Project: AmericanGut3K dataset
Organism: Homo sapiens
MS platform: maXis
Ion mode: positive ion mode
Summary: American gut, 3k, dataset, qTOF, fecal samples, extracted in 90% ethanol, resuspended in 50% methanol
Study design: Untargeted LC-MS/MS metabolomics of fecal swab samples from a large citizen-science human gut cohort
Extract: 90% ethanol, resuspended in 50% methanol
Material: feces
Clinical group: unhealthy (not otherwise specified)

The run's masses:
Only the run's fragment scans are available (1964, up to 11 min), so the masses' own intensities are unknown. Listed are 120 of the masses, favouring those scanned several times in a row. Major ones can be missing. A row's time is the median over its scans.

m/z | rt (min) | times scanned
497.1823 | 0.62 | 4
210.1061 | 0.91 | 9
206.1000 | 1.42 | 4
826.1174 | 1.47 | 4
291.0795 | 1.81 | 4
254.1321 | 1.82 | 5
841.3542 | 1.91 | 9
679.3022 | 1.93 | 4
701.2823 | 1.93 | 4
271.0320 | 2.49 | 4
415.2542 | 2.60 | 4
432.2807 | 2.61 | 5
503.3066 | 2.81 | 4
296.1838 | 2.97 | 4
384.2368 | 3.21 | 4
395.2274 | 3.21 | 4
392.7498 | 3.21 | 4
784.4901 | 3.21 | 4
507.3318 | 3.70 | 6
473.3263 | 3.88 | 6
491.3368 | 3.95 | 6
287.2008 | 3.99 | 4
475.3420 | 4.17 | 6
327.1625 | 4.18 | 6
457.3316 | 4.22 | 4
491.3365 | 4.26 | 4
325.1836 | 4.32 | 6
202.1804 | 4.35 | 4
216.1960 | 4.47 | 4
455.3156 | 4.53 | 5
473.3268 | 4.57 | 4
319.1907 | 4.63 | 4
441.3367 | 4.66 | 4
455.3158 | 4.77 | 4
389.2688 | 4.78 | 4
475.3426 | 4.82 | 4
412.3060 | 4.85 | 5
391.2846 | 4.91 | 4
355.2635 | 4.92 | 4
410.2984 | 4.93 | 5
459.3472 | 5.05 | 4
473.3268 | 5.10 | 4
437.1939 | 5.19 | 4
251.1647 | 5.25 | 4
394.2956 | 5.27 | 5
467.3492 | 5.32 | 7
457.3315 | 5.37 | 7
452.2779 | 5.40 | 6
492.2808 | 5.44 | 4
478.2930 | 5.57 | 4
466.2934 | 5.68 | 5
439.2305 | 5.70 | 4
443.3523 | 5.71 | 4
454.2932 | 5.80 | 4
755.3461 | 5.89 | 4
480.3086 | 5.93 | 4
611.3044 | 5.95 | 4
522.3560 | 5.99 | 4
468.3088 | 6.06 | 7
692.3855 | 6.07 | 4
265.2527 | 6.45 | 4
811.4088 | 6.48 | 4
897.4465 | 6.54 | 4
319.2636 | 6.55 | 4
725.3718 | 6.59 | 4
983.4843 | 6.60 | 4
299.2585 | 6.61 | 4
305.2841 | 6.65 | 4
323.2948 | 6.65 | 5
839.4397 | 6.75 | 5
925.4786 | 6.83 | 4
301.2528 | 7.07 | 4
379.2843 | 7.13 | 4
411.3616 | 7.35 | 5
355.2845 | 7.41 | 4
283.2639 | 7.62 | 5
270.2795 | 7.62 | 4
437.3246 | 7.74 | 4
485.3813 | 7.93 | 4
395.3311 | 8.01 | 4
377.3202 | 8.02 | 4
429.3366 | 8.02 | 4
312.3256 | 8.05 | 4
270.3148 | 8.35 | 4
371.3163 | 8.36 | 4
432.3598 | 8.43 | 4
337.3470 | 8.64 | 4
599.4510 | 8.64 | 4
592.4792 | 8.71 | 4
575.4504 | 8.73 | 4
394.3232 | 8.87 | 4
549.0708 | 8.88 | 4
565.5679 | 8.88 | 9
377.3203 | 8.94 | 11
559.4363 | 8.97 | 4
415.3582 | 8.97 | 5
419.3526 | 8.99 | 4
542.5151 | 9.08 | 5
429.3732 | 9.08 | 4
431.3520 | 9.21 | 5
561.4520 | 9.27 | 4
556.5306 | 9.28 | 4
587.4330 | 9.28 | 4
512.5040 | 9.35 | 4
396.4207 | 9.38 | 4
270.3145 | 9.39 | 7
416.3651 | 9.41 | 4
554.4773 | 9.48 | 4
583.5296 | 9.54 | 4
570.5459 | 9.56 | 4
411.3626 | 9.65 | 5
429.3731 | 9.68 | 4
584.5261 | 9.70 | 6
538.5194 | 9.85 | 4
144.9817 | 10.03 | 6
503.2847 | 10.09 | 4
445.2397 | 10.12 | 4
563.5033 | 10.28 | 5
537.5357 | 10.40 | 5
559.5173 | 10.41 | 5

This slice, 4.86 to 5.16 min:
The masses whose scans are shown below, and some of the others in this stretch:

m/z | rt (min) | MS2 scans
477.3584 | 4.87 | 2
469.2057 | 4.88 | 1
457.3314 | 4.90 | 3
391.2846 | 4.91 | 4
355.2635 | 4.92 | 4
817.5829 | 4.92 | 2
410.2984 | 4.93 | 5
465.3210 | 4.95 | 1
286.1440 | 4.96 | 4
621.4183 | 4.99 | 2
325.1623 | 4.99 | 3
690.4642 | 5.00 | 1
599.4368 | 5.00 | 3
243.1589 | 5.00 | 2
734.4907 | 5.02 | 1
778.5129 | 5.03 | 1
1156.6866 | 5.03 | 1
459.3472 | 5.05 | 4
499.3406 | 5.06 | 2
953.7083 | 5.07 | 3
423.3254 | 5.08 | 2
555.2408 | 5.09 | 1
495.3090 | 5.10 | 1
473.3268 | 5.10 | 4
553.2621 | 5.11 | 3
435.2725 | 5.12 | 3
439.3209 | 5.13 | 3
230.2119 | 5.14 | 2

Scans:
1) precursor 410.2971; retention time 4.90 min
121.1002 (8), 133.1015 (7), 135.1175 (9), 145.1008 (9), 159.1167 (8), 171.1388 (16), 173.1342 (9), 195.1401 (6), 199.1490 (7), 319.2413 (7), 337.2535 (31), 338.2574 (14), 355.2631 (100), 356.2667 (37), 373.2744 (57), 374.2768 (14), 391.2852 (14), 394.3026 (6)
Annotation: Best ion formula, uncertain: C24H41O5+. The selected precursor is its M+1 isotope peak.

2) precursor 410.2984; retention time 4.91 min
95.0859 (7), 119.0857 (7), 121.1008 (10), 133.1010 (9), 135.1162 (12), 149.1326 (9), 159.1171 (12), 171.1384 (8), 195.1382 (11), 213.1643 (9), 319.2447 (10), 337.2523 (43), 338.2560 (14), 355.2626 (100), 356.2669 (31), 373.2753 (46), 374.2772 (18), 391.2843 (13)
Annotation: Small ions: 159.1171 C12H15+, 149.1326 C11H17+, 135.1162 C10H15+, 133.1010 C10H13+, 121.1008 C9H13+.

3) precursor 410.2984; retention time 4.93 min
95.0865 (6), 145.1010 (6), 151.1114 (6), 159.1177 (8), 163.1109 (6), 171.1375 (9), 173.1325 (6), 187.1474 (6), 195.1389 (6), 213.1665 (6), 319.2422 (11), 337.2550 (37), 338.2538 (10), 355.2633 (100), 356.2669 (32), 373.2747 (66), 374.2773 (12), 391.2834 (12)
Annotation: Small ions: 173.1325 C13H17+, 159.1177 C12H15+, 145.1010 C11H13+, 95.0865 C7H11+.

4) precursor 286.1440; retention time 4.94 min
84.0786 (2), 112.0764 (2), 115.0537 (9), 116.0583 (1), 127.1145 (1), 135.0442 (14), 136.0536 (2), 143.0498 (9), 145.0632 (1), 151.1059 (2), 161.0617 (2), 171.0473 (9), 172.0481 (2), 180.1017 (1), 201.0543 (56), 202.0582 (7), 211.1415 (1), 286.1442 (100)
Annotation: Fragment formulas: 201.0543 C12H9O3+, 135.0442 C8H7O2+. The ion is C17H20NO3+. Class: Benzodioxoles.

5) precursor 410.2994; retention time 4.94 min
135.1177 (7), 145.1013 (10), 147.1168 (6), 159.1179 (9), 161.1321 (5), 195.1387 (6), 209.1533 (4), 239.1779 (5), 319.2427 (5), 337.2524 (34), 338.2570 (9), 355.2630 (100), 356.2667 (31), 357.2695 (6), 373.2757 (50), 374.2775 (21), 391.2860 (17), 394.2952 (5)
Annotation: Small ions: 147.1168 C11H15+, 145.1013 C11H13+, 135.1177 C10H15+.

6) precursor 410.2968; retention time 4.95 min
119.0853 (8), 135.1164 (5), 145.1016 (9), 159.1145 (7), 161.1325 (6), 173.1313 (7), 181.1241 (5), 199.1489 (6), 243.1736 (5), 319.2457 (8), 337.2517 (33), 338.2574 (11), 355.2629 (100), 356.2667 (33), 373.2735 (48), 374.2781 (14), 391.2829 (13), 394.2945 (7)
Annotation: Small ions: 161.1325 C12H17+, 145.1016 C11H13+, 135.1164 C10H15+, 119.0853 C9H11+.

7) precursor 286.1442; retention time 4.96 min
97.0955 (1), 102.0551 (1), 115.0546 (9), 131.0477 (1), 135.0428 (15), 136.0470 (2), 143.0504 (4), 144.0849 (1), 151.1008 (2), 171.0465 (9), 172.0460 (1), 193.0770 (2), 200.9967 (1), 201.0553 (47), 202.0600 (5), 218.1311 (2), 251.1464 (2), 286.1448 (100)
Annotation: The ion is C17H20NO3+. Class: Benzodioxoles. A better scan would help confirm this.

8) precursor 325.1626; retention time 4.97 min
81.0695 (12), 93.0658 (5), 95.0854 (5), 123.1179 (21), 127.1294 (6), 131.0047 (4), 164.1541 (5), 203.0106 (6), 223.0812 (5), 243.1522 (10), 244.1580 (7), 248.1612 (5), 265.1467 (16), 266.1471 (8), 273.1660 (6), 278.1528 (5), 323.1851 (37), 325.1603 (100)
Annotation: Best ion formula, uncertain: C15H26NaO6+. A better scan would help confirm this.

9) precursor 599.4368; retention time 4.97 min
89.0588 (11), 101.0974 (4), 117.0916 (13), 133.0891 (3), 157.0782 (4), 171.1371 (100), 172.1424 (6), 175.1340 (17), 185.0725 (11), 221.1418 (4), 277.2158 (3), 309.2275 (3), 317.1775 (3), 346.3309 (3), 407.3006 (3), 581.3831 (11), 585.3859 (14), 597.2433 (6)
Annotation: Tentatively PPG (10), CC(O)COC(C)COC(C)COC(C)COC(C)COC(C)COC(C)COC(C)COC(C)COC(C)CO or a related isomer (C30H62O11, [M+H]+). A better scan would help confirm this.
Possible structures for C30H62O11 [M+H]+ (probability): PPG (10), CC(O)COC(C)COC(C)COC(C)COC(C)COC(C)COC(C)COC(C)COC(C)COC(C)CO, p=0.46 | CC(O)COC(C)COC(C)COC(C)COC(C)COCC(C)OCC(C)OCC(C)OCC(C)OCC(C)O, p=0.16 | other, p=0.38

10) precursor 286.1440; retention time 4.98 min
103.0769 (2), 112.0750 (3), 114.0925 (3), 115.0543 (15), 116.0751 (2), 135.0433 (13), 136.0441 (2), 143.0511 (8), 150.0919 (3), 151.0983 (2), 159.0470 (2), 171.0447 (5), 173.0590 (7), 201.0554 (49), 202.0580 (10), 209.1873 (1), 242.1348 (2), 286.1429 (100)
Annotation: The precursor loses C5H11N (piperidine) to 201.0554. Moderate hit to Piperine, O=C(C=CC=Cc1ccc2c(c1)OCO2)N1CCCCC1; C17H19NO3 as [M+H]+. The formula is firmer than the structure.

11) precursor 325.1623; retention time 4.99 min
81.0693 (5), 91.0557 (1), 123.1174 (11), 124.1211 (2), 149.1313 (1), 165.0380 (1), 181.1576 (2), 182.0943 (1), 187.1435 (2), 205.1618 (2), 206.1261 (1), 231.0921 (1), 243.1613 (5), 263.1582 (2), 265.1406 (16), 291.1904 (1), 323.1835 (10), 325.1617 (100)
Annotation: Best ion formula, uncertain: C15H26NaO6+. A better scan would help confirm this.

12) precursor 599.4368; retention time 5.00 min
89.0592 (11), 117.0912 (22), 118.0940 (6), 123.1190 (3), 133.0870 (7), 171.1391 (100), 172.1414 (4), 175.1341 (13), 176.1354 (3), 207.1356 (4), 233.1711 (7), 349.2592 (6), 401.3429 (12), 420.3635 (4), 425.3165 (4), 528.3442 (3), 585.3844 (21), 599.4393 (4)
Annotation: The ion is C30H63O11+. A better scan would help confirm this.

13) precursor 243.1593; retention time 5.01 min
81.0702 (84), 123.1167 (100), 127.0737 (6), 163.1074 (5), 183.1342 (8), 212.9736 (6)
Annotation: Assigned product ions: 123.1167 C9H15+, 81.0702 C6H9+. Likely formula C13H22O4 ([M+H]+, ion C13H23O4+).

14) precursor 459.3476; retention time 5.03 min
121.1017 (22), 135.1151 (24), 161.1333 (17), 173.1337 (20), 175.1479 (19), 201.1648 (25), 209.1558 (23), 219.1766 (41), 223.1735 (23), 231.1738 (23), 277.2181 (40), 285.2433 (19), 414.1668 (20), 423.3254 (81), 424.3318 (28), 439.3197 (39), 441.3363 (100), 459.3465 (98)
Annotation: Fragments: 441.3363 C29H45O3+, 423.3254 C29H43O2+, 231.1738 C16H23O+, 201.1648 C15H21+, 175.1479 C13H19+, 121.1017 C9H13+. Likely formula C29H46O4 ([M+H]+, ion C29H47O4+).

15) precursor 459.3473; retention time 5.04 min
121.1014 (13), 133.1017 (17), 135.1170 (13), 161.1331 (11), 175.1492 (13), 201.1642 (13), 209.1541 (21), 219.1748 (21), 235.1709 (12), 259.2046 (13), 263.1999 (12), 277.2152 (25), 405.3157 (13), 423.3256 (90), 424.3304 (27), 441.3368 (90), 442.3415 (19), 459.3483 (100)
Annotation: Peaks explained: 441.3368 C29H45O3+, 423.3256 C29H43O2+, 277.2152 C18H29O2+, 219.1748 C15H23O+. The ion is C29H47O4+.

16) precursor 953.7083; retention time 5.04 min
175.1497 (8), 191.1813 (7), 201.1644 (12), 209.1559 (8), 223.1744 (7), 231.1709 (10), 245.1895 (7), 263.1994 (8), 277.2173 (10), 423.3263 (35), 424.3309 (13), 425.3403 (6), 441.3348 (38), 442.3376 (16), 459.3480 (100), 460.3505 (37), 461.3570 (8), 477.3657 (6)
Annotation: Assigned product ions: 459.3480 C29H47O4+, 441.3348 C29H45O3+, 423.3263 C29H43O2+, 201.1644 C15H21+. The ion is C58H97O10+.

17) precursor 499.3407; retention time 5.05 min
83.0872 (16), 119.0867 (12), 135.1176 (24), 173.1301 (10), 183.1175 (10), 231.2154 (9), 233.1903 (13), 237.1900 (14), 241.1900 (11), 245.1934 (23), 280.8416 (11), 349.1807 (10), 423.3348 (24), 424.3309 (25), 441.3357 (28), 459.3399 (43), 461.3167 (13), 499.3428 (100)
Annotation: Best ion formula, uncertain: C31H47O5+. A better scan would help confirm this.

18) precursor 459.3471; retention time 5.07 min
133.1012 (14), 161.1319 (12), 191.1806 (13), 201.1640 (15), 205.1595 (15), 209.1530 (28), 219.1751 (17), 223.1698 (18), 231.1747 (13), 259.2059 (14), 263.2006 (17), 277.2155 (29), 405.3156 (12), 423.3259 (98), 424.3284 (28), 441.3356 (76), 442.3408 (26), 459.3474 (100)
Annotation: Fragments: 441.3356 C29H45O3+, 423.3259 C29H43O2+, 277.2155 C18H29O2+. The ion is C29H47O4+.

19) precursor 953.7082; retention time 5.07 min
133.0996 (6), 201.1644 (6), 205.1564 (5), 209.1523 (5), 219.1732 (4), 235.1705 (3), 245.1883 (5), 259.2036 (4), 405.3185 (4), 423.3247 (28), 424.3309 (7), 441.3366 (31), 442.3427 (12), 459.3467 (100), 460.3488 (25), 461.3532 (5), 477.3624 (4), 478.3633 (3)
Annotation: Fragments: 459.3467 C29H47O4+, 441.3366 C29H45O3+, 423.3247 C29H43O2+, 201.1644 C15H21+. The ion is C58H97O10+.

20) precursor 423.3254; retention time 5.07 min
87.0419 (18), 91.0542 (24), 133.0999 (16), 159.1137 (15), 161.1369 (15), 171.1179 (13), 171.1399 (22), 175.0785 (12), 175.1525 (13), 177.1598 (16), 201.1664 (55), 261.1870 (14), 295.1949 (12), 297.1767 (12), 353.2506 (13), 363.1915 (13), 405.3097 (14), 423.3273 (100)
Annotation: Best ion formula, uncertain: C29H43O2+. Much of the strong signal is not assigned to this ion.

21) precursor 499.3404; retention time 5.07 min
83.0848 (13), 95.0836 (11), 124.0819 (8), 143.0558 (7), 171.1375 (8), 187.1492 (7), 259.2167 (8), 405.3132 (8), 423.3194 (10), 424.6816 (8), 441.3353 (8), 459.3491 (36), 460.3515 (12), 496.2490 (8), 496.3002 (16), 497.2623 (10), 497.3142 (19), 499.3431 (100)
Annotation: Best ion formula, uncertain: C31H47O5+. A better scan would help confirm this.

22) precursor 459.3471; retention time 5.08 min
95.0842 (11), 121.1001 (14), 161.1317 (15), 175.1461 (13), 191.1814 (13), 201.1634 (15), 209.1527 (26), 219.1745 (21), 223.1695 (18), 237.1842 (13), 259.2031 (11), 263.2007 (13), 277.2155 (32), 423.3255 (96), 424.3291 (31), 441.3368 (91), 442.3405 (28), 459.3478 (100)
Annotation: Fragments: 441.3368 C29H45O3+, 423.3255 C29H43O2+. The ion is C29H47O4+.

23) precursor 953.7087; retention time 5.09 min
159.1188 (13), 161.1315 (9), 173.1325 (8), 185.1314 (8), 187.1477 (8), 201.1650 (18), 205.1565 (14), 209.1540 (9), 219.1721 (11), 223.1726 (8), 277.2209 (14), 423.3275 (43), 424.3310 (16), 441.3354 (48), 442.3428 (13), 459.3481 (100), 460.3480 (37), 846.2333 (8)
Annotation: Best ion formula, uncertain: C58H97O10+.

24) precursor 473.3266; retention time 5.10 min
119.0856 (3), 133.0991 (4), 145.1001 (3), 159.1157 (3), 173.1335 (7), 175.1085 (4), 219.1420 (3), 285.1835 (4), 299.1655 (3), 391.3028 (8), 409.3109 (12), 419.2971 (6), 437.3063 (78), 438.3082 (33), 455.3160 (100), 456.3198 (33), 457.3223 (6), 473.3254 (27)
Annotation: Assigned ions: 455.3160 C29H43O4+, 437.3063 C29H41O3+. Likely formula C29H44O5 ([M+H]+, ion C29H45O5+).

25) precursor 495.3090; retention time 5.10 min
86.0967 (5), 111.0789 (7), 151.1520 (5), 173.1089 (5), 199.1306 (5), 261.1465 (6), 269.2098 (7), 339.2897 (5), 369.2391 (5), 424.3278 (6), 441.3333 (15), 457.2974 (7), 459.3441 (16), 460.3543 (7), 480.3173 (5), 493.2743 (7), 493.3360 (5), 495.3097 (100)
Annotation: Appears at about the same time as scan 24, and the two masses fit one molecule, C29H44O5, as [M+H]+ there and [M+Na]+ here. Without that clue: Small ions: 86.0967 C5H12N+. Possible markers: 86.0967 (leucine or isoleucine immonium).

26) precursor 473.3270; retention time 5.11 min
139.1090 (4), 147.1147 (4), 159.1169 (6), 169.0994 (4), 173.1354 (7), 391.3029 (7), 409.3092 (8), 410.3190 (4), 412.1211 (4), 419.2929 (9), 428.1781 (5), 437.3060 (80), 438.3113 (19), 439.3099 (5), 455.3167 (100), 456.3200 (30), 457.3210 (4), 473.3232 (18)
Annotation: Assigned product ions: 455.3167 C29H43O4+, 437.3060 C29H41O3+, 419.2929 C29H39O2+. Likely formula C29H44O5 ([M+H]+, ion C29H45O5+).

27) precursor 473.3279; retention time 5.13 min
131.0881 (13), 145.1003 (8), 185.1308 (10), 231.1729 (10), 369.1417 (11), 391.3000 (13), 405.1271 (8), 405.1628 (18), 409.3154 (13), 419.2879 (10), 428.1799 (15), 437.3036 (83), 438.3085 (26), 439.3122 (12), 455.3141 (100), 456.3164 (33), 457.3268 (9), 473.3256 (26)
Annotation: Fragments: 455.3141 C29H43O4+, 437.3036 C29H41O3+, 391.3000 C28H39O+. Best ion formula, uncertain: C29H45O5+.

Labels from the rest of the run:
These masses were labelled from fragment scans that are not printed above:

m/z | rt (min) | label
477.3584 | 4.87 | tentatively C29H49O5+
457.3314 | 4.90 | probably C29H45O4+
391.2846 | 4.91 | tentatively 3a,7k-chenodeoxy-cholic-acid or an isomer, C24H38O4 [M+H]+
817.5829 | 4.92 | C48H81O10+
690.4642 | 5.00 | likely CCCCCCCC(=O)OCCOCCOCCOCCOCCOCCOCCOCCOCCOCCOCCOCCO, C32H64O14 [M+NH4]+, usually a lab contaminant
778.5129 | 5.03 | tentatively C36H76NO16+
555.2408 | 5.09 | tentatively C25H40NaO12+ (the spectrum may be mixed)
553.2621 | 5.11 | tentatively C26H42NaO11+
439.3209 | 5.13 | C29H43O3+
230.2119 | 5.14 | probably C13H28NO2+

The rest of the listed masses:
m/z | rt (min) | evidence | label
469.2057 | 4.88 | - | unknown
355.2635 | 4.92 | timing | probably [M+H-2H2O]+ of the molecule that gives 391.2846 (tentatively 3a,7k-chenodeoxy-cholic-acid or an isomer)
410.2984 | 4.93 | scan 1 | perhaps an isotope peak of C24H41O5+
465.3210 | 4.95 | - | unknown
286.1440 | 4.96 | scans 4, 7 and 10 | tentatively Piperine or an isomer, C17H19NO3 [M+H]+
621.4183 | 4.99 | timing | probably [M+Na]+ of the molecule that gives 599.4368 (tentatively PPG (10) or an isomer), usually a lab contaminant
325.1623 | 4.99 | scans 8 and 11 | tentatively C15H26NaO6+
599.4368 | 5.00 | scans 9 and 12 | tentatively PPG (10) or an isomer, C30H62O11 [M+H]+, usually a lab contaminant
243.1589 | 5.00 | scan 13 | probably C13H22O4 [M+H]+
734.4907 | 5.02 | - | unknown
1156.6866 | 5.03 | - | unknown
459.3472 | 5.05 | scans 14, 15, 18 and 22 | probably C29H46O4 [M+H]+
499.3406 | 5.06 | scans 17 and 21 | tentatively C31H47O5+
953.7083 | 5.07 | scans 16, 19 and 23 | C58H97O10+
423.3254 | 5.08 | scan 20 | tentatively C29H43O2+ (the spectrum may be mixed)
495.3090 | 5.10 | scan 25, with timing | probably [M+Na]+ of the molecule that gives 473.3268 (C29H44O5)
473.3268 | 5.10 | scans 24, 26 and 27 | probably C29H44O5 [M+H]+
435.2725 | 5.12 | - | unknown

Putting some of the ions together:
- At 4.91 min, 2 masses probably come from one molecule, tentatively 3a,7k-chenodeoxy-cholic-acid or an isomer (C24H38O4): 391.2846 [M+H]+ and 355.2635 [M+H-2H2O]+.
- At 5.00 min, 2 masses probably come from one molecule, tentatively PPG (10) or an isomer (C30H62O11), usually a lab contaminant: 599.4368 [M+H]+ and 621.4183 [M+Na]+.
- At 5.10 min, 2 masses probably come from one molecule, C29H44O5: 473.3268 [M+H]+ and 495.3090 [M+Na]+.